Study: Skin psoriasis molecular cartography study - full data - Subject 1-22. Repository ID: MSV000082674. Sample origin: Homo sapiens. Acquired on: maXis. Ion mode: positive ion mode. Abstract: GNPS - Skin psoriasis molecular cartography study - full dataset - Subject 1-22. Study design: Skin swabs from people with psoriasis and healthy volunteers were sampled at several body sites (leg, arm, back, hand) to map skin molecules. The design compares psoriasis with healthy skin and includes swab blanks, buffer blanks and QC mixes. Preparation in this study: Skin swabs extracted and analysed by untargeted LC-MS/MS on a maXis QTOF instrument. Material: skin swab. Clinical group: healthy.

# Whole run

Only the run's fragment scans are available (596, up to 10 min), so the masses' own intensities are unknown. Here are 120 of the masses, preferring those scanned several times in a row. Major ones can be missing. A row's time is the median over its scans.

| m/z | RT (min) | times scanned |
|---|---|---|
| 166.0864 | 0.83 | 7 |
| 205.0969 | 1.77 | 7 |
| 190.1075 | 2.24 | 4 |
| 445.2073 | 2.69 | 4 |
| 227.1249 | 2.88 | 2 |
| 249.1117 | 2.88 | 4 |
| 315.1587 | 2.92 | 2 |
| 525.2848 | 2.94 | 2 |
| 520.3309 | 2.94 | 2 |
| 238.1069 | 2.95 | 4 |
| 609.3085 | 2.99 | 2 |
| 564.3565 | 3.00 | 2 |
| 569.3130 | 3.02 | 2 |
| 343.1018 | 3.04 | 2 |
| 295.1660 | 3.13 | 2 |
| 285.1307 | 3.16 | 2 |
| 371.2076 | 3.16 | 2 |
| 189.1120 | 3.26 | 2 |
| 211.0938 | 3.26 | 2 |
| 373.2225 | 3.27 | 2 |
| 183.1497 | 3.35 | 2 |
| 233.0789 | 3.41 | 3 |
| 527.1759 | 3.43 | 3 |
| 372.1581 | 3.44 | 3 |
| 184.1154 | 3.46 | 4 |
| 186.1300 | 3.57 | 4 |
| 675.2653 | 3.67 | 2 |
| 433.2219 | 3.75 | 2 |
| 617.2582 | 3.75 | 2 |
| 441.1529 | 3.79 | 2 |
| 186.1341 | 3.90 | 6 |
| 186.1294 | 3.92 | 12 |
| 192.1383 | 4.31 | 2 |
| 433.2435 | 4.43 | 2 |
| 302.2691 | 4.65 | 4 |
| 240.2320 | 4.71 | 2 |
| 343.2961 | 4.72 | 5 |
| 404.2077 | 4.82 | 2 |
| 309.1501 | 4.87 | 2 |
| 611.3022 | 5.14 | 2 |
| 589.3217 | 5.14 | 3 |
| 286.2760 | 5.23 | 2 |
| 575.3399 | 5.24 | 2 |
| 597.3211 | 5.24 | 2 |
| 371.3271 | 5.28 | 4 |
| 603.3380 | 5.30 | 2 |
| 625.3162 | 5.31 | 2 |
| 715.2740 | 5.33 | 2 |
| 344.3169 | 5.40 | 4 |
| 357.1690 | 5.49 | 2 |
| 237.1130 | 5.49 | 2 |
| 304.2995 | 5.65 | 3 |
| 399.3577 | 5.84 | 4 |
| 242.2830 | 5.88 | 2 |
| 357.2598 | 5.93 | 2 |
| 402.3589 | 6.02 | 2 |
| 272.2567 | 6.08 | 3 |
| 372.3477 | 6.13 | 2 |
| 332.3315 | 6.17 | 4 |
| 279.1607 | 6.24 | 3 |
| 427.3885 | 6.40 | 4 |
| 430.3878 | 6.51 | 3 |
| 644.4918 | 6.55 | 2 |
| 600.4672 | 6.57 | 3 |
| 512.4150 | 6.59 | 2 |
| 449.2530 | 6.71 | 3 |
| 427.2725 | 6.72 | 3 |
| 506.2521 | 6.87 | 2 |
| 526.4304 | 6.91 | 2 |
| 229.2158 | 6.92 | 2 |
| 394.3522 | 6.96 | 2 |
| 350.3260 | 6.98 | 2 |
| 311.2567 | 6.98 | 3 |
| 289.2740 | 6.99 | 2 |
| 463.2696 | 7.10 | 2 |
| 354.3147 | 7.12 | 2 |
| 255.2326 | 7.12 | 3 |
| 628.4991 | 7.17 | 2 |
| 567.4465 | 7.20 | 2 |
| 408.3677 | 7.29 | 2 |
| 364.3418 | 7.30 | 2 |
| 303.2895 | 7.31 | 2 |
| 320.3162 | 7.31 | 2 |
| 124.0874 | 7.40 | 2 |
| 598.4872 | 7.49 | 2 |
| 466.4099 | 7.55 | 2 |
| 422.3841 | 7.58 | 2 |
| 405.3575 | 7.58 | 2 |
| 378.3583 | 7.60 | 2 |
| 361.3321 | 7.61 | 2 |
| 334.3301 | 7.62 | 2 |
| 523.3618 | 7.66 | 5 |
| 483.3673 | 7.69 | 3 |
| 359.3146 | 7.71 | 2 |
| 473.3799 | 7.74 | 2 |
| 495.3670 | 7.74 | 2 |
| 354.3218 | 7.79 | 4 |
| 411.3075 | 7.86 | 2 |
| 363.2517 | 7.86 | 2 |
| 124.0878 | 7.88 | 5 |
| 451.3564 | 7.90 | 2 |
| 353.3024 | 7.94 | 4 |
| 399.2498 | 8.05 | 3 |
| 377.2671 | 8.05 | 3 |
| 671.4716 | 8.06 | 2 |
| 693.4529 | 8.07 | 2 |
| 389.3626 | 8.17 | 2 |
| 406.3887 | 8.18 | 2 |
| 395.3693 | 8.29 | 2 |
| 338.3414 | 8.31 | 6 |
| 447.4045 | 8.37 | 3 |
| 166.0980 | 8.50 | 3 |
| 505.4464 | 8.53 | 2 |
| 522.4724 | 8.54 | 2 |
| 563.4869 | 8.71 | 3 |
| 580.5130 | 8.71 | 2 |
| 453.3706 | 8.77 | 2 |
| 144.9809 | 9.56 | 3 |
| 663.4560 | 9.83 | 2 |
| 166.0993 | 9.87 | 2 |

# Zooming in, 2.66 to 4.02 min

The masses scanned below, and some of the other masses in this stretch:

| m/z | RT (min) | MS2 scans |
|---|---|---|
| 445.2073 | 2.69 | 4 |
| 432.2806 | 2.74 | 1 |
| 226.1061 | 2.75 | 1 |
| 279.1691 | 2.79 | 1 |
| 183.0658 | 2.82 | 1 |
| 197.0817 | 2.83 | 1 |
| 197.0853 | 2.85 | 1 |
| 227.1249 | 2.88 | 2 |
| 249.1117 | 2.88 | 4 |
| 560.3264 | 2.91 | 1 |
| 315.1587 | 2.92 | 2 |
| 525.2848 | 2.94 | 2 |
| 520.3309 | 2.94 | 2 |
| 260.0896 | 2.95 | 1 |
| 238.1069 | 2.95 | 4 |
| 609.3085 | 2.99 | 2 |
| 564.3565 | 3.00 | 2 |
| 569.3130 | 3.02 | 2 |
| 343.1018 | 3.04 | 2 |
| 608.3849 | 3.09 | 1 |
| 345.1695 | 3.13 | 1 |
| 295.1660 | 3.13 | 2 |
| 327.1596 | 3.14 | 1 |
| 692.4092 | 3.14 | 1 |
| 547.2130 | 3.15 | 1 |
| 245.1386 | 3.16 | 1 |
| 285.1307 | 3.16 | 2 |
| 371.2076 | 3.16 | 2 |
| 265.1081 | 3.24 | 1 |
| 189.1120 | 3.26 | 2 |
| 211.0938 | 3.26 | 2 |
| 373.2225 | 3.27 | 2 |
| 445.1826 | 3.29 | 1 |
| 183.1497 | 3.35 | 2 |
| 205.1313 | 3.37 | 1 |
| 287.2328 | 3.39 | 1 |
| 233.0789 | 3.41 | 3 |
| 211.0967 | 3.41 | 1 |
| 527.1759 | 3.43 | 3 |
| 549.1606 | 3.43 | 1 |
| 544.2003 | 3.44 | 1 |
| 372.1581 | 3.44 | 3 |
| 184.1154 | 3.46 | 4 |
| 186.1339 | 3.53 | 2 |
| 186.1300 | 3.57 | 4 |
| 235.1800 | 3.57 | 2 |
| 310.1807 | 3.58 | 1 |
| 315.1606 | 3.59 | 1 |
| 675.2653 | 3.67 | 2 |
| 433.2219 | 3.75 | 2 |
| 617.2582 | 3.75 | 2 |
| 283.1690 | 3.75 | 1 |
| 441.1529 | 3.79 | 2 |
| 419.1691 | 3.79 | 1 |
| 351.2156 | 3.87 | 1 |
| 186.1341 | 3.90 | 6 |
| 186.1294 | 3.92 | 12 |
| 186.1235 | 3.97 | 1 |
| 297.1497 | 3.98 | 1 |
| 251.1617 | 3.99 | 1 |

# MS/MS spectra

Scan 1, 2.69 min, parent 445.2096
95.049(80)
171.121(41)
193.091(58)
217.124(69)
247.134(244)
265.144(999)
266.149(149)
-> Level 3: C21H32O10 | [M+H]+ | CC(C=CC1(O)C2(C)COC1(C)CC(OC1OC(CO)C(O)C(O)C1O)C2)=CC(=O)O or isomer. (Prenol lipids).
Annotated peaks:
  m/z 217.124 C14H17O2+
  m/z 247.134 C15H19O3+
  m/z 265.144 C15H21O4+

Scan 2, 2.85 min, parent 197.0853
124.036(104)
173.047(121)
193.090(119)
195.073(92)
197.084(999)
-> Tentative composition C10H14ClN2+. This scan alone may not settle the call.

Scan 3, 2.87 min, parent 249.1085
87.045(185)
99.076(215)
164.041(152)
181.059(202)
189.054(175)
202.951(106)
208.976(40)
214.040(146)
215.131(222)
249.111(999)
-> Tentative composition C12H18NaO4+. This scan alone may not settle the call.

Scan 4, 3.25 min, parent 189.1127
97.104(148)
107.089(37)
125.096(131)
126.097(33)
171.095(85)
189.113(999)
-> Level 2: Azelaic acid | C9H16O4 | [M+H]+ | O=C(O)CCCCCCCC(=O)O. Compound class: Fatty Acyls.
Annotated peaks:
  m/z 125.096 C8H13O+ (CH2O2 + H2O lost)
  m/z 189.113 precursor

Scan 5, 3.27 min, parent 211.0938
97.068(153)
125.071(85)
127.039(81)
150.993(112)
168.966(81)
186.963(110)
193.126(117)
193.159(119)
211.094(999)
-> Elutes with scan 4, and the two masses fit one molecule, C9H16O4, as [M+H]+ there and [M+Na]+ here. That would make the ion C9H16NaO4+.

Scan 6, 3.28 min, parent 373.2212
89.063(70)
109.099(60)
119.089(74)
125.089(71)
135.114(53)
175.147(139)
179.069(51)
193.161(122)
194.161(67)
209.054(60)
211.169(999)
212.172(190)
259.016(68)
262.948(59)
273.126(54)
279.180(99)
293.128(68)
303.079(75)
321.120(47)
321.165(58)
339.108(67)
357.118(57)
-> Ion C19H33O7+, likely [M+H]+ of C19H32O7; structure open. This scan alone may not settle the call. Confidence 0.89.
Possible structures for C19H32O7 [M+H]+ (probability):
  34% Megastigm-5-en-4-one 9-glucoside, CC1=C(CCC(C)OC2OC(CO)C(O)C(O)C2O)C(C)(C)CCC1=O
  16% CC1=CC(=O)CC(C)(C)C1CCC(C)OC1OC(CO)C(O)C(O)C1O
  50% not listed
Annotated peaks:
  m/z 175.147 C13H19+
  m/z 211.169 C13H23O2+
  m/z 279.180 C13H27O6+ (C6H6O lost)

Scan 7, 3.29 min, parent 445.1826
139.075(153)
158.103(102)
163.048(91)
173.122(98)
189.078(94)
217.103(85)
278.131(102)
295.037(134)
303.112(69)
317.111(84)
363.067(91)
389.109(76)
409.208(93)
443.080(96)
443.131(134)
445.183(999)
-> Tentative composition C22H30NaO8+. This scan alone may not settle the call.

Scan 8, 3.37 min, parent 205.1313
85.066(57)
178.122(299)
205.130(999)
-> The ion is C10H18N2NaO+. This scan alone may not settle the call.

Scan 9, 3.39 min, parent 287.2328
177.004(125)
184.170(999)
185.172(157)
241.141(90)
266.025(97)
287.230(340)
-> Ion C15H31N2O3+, likely [M+H]+ of C15H30N2O3; structure open. This scan alone may not settle the call. Confidence 0.80.
Possible structures for C15H30N2O3 [M+H]+ (probability):
  39% carboxymethyl-dimethyl-[3-(octanoylamino)propyl]azanium, CCCCCCCC(=O)NCCC[N+](C)(C)CC(=O)[O-]
  61% not listed
Annotated peaks:
  m/z 184.170 C11H22NO+
  m/z 287.230 precursor

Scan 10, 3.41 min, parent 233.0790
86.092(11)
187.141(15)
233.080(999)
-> Tentative composition C11H14NaO4+. This scan alone may not settle the call.

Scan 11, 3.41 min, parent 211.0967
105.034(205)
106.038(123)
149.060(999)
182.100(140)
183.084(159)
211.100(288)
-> [M+H]+ of C11H14O4; best candidate, uncertain: 2-(2-Hydroxyethoxy)ethyl benzoate, O=C(OCCOCCO)c1ccccc1. Confidence 0.68.
Possible structures for C11H14O4 [M+H]+ (probability):
  68% 2-(2-Hydroxyethoxy)ethyl benzoate, O=C(OCCOCCO)c1ccccc1
  32% not listed
Annotated peaks:
  m/z 105.034 C7H5O+
  m/z 149.060 C9H9O2+ (C2H6O2 lost)

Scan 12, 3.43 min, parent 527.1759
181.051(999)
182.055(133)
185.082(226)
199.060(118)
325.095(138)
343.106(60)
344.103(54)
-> Tentative composition C24H31O13+. This scan alone may not settle the call.

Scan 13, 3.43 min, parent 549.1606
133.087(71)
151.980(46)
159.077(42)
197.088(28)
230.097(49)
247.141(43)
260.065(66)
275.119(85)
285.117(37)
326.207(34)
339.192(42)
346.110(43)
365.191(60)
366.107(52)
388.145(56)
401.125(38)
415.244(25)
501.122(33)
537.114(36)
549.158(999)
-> Tentative composition C24H30NaO13+. This scan alone may not settle the call.

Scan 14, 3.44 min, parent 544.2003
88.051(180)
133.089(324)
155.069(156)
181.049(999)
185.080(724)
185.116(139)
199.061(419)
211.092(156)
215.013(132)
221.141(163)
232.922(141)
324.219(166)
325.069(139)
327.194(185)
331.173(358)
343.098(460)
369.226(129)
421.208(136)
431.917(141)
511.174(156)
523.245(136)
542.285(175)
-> Tentative composition C24H34NO13+. Confidence 0.72.
Annotated peaks:
  m/z 155.069 C8H11O3+
  m/z 181.049 C9H9O4+
  m/z 185.080 C9H13O4+
  m/z 185.116 C10H17O3+
  m/z 199.061 C9H11O5+
  m/z 221.141 C13H19NO2+•
  m/z 324.219 C18H30NO4+
  m/z 327.194 C21H27O3+
  m/z 331.173 C16H27O7+

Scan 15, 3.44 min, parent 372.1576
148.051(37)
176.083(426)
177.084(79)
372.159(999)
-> [M+H]+ of C19H22ClN5O; best candidate, uncertain: Trazodone, O=c1n(CCCN2CCN(c3cccc(Cl)c3)CC2)nc2ccccn12. Confidence 0.66. Class: Diazinanes. This scan alone may not settle the call.
Possible structures for C19H22ClN5O [M+H]+ (probability):
  66% Trazodone, O=c1n(CCCN2CCN(c3cccc(Cl)c3)CC2)nc2ccccn12
  8% O=c1n(CCCN2CCN(c3ccc(Cl)cc3)CC2)nc2ccccn12
  26% not listed
Annotated peaks:
  m/z 148.051 C7H6N3O+
  m/z 372.159 precursor

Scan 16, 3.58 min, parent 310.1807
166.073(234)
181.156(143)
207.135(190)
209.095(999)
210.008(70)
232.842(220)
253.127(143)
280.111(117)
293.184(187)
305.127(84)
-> Tentative composition C20H24NO2+.

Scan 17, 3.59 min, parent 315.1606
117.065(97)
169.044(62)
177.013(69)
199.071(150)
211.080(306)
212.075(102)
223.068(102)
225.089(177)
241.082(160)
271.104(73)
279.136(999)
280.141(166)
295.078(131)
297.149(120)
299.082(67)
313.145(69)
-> The ion is C19H23O4+. This scan alone may not settle the call.

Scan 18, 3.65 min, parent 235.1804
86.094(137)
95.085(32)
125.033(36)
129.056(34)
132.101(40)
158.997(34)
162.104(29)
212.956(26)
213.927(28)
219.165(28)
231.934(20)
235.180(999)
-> Tentative composition C14H23N2O+.

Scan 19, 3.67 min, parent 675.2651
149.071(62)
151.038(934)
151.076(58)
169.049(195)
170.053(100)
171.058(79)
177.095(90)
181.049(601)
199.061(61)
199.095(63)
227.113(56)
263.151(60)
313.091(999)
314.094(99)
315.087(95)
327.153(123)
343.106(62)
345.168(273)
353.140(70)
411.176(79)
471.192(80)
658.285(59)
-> [M+H]+ of C34H42O14; a weak lead is COc1cc(CC(CO)C(CO)Cc2ccc(OC3OC(COC(=O)c4ccc(O)c(OC)c4)C(O)C(O)C3O)c(OC)c2)ccc1O or something close to it. Confidence 0.51. Class: Lignan glycosides.
Possible structures for C34H42O14 [M+H]+ (probability):
  33% COc1cc(CC(CO)C(CO)Cc2ccc(OC3OC(COC(=O)c4ccc(O)c(OC)c4)C(O)C(O)C3O)c(OC)c2)ccc1O
  67% not listed
Annotated peaks:
  m/z 151.038 C8H7O3+
  m/z 151.076 C9H11O2+
  m/z 169.049 C8H9O4+
  m/z 181.049 C9H9O4+
  m/z 199.061 C9H11O5+
  m/z 199.095 C10H15O4+
  m/z 227.113 C8H19O7+
  m/z 313.091 C14H17O8+
  m/z 315.087 C17H15O6+
  m/z 345.168 C20H25O5+
  m/z 353.140 C21H21O5+

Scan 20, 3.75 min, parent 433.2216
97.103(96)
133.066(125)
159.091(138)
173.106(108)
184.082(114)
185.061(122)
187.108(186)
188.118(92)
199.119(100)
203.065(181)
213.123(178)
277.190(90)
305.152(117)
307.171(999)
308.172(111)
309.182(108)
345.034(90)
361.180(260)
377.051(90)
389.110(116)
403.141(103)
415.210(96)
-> Ion C24H33O7+, likely [M+H]+ of C24H32O7; structure open. This scan alone may not settle the call. Confidence 0.93.
Annotated peaks:
  m/z 185.061 C12H9O2+
  m/z 305.152 C21H21O2+
  m/z 307.171 C21H23O2+
  m/z 361.180 C24H25O3+
  m/z 415.210 C24H31O6+ (H2O lost)

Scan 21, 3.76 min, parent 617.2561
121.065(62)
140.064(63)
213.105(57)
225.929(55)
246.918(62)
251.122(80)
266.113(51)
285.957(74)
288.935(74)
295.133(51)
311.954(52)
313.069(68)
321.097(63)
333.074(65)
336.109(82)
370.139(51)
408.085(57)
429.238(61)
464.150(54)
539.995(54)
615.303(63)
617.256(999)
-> Tentative composition C30H42NaO12+. This scan alone may not settle the call.

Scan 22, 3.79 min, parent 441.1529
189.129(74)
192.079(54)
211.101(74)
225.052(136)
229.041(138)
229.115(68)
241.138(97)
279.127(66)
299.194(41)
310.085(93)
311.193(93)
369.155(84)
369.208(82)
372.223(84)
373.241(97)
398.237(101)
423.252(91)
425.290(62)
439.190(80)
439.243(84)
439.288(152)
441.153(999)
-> Tentative composition C22H26NaO8+. This scan alone may not settle the call.

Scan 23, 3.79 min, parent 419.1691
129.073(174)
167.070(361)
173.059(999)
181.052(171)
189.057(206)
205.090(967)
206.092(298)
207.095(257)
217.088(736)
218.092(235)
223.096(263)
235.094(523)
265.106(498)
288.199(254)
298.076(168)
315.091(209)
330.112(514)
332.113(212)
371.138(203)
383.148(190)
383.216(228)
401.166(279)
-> [M+H]+ of C22H26O8; best candidate, uncertain: syringaresinol, COc1cc(C2OCC3C(c4cc(OC)c(O)c(OC)c4)OCC23)cc(OC)c1O. Some main peaks are unassigned, so the spectrum may be mixed.

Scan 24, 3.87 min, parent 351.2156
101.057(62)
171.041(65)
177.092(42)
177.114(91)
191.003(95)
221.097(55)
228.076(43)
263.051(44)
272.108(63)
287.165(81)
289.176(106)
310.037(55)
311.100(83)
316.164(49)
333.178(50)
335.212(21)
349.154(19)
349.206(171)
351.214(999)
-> Tentative composition C20H31O5+. This scan alone may not settle the call.

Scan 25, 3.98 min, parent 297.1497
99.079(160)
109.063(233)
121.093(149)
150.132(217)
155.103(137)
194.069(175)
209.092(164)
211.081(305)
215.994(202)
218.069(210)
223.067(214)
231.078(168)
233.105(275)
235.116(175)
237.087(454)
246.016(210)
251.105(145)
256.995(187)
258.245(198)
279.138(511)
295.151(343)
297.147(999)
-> The ion is C19H21O3+. This scan alone may not settle the call. Some main peaks are unassigned, so the spectrum may be mixed.

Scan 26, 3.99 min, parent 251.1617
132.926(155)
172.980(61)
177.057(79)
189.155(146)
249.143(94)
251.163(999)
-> Tentative composition C13H24NaO3+. This scan alone may not settle the call.

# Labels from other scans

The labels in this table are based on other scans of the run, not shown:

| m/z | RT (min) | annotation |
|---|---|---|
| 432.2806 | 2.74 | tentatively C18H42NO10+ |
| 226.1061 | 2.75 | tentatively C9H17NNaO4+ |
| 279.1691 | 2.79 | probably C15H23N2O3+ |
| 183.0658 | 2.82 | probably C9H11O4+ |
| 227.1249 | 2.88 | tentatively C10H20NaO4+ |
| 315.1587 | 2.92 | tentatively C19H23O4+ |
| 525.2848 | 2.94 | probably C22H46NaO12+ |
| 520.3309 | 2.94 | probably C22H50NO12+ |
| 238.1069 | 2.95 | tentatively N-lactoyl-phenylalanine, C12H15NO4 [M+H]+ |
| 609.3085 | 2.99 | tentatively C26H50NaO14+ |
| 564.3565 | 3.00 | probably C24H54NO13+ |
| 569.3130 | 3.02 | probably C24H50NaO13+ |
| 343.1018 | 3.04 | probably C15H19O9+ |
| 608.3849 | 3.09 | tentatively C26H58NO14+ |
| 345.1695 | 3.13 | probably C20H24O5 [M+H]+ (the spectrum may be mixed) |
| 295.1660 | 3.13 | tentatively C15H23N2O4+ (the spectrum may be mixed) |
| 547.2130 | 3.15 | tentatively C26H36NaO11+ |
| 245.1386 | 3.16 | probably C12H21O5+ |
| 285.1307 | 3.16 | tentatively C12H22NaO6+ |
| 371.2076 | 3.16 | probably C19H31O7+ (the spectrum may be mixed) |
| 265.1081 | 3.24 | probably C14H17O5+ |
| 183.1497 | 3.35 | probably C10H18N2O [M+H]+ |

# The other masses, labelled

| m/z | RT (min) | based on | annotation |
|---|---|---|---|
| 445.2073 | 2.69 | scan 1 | tentatively CC(C=CC1(O)C2(C)COC1(C)CC(OC1OC(CO)C(O)C(O)C1O)C2)=CC(=O)O or an isomer, C21H32O10 [M+H]+ |
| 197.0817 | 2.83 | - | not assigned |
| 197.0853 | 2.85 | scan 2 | tentatively C10H14ClN2+ |
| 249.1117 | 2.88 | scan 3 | tentatively C12H18NaO4+ |
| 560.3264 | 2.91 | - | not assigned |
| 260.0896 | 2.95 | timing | probably [M+Na]+ of the molecule that gives 238.1069 (tentatively N-lactoyl-phenylalanine) |
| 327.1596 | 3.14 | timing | probably [M+H-H2O]+ of the molecule that gives 345.1695 (C20H24O5) |
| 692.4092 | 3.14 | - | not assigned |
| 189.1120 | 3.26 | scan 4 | putatively Azelaic acid, C9H16O4 [M+H]+ |
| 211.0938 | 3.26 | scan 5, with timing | probably [M+Na]+ of the molecule that gives 189.1120 (putatively Azelaic acid) |
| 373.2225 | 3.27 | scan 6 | probably C19H32O7 [M+H]+ |
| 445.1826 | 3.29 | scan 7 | tentatively C22H30NaO8+ |
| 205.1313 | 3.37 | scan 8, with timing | probably [M+Na]+ of the molecule that gives 183.1497 (C10H18N2O) |
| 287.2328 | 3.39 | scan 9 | probably C15H30N2O3 [M+H]+ |
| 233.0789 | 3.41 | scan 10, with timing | probably [M+Na]+ of the molecule that gives 211.0967 (tentatively 2-(2-Hydroxyethoxy)ethyl benzoate), usually a lab contaminant |
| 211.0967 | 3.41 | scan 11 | tentatively 2-(2-Hydroxyethoxy)ethyl benzoate, C11H14O4 [M+H]+, usually a lab contaminant |
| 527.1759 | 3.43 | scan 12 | tentatively C24H31O13+ |
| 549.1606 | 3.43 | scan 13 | tentatively C24H30NaO13+ |
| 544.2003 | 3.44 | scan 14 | tentatively C24H34NO13+ |
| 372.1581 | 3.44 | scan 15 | tentatively Trazodone, C19H22ClN5O [M+H]+ |
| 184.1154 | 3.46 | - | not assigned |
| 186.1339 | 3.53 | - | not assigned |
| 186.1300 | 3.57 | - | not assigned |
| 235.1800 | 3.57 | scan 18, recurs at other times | tentatively C14H23N2O+ (perhaps background, or a peak's tail) |
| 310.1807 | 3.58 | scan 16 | tentatively C20H24NO2+ |
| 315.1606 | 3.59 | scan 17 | probably C19H23O4+ |
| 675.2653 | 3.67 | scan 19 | tentatively COc1cc(CC(CO)C(CO)Cc2ccc(OC3OC(COC(=O)c4ccc(O)c(OC)c4)C(O)C(O)C3O)c(OC)c2)ccc1O or an isomer, C34H42O14 [M+H]+ |
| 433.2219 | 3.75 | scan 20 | probably C24H32O7 [M+H]+ |
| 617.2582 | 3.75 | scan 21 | tentatively C30H42NaO12+ |
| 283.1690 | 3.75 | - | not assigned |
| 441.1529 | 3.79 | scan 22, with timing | probably [M+Na]+ of the molecule that gives 419.1691 (tentatively syringaresinol) |
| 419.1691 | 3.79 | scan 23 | tentatively syringaresinol, C22H26O8 [M+H]+ (the spectrum may be mixed) |
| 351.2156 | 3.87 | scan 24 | tentatively C20H31O5+ |
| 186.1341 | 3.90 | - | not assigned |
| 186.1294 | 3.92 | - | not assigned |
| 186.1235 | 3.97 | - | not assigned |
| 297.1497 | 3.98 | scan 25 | probably C19H21O3+ (the spectrum may be mixed) |
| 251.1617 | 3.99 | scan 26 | tentatively C13H24NaO3+ |

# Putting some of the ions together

- At 2.95 min, 2 masses probably come from one molecule, tentatively N-lactoyl-phenylalanine (C12H15NO4): 238.1069 [M+H]+ and 260.0896 [M+Na]+.
- At 3.13 min, 2 masses probably come from one molecule, C20H24O5: 345.1695 [M+H]+ and 327.1596 [M+H-H2O]+.
- At 3.26 min, 2 masses probably come from one molecule, putatively Azelaic acid (C9H16O4): 189.1120 [M+H]+ and 211.0938 [M+Na]+.
- At 3.35 min, 2 masses probably come from one molecule, C10H18N2O: 183.1497 [M+H]+ and 205.1313 [M+Na]+.
- At 3.41 min, 2 masses probably come from one molecule, tentatively 2-(2-Hydroxyethoxy)ethyl benzoate (C11H14O4), usually a lab contaminant: 211.0967 [M+H]+ and 233.0789 [M+Na]+.
- At 3.79 min, 2 masses probably come from one molecule, tentatively syringaresinol (C22H26O8): 419.1691 [M+H]+ and 441.1529 [M+Na]+.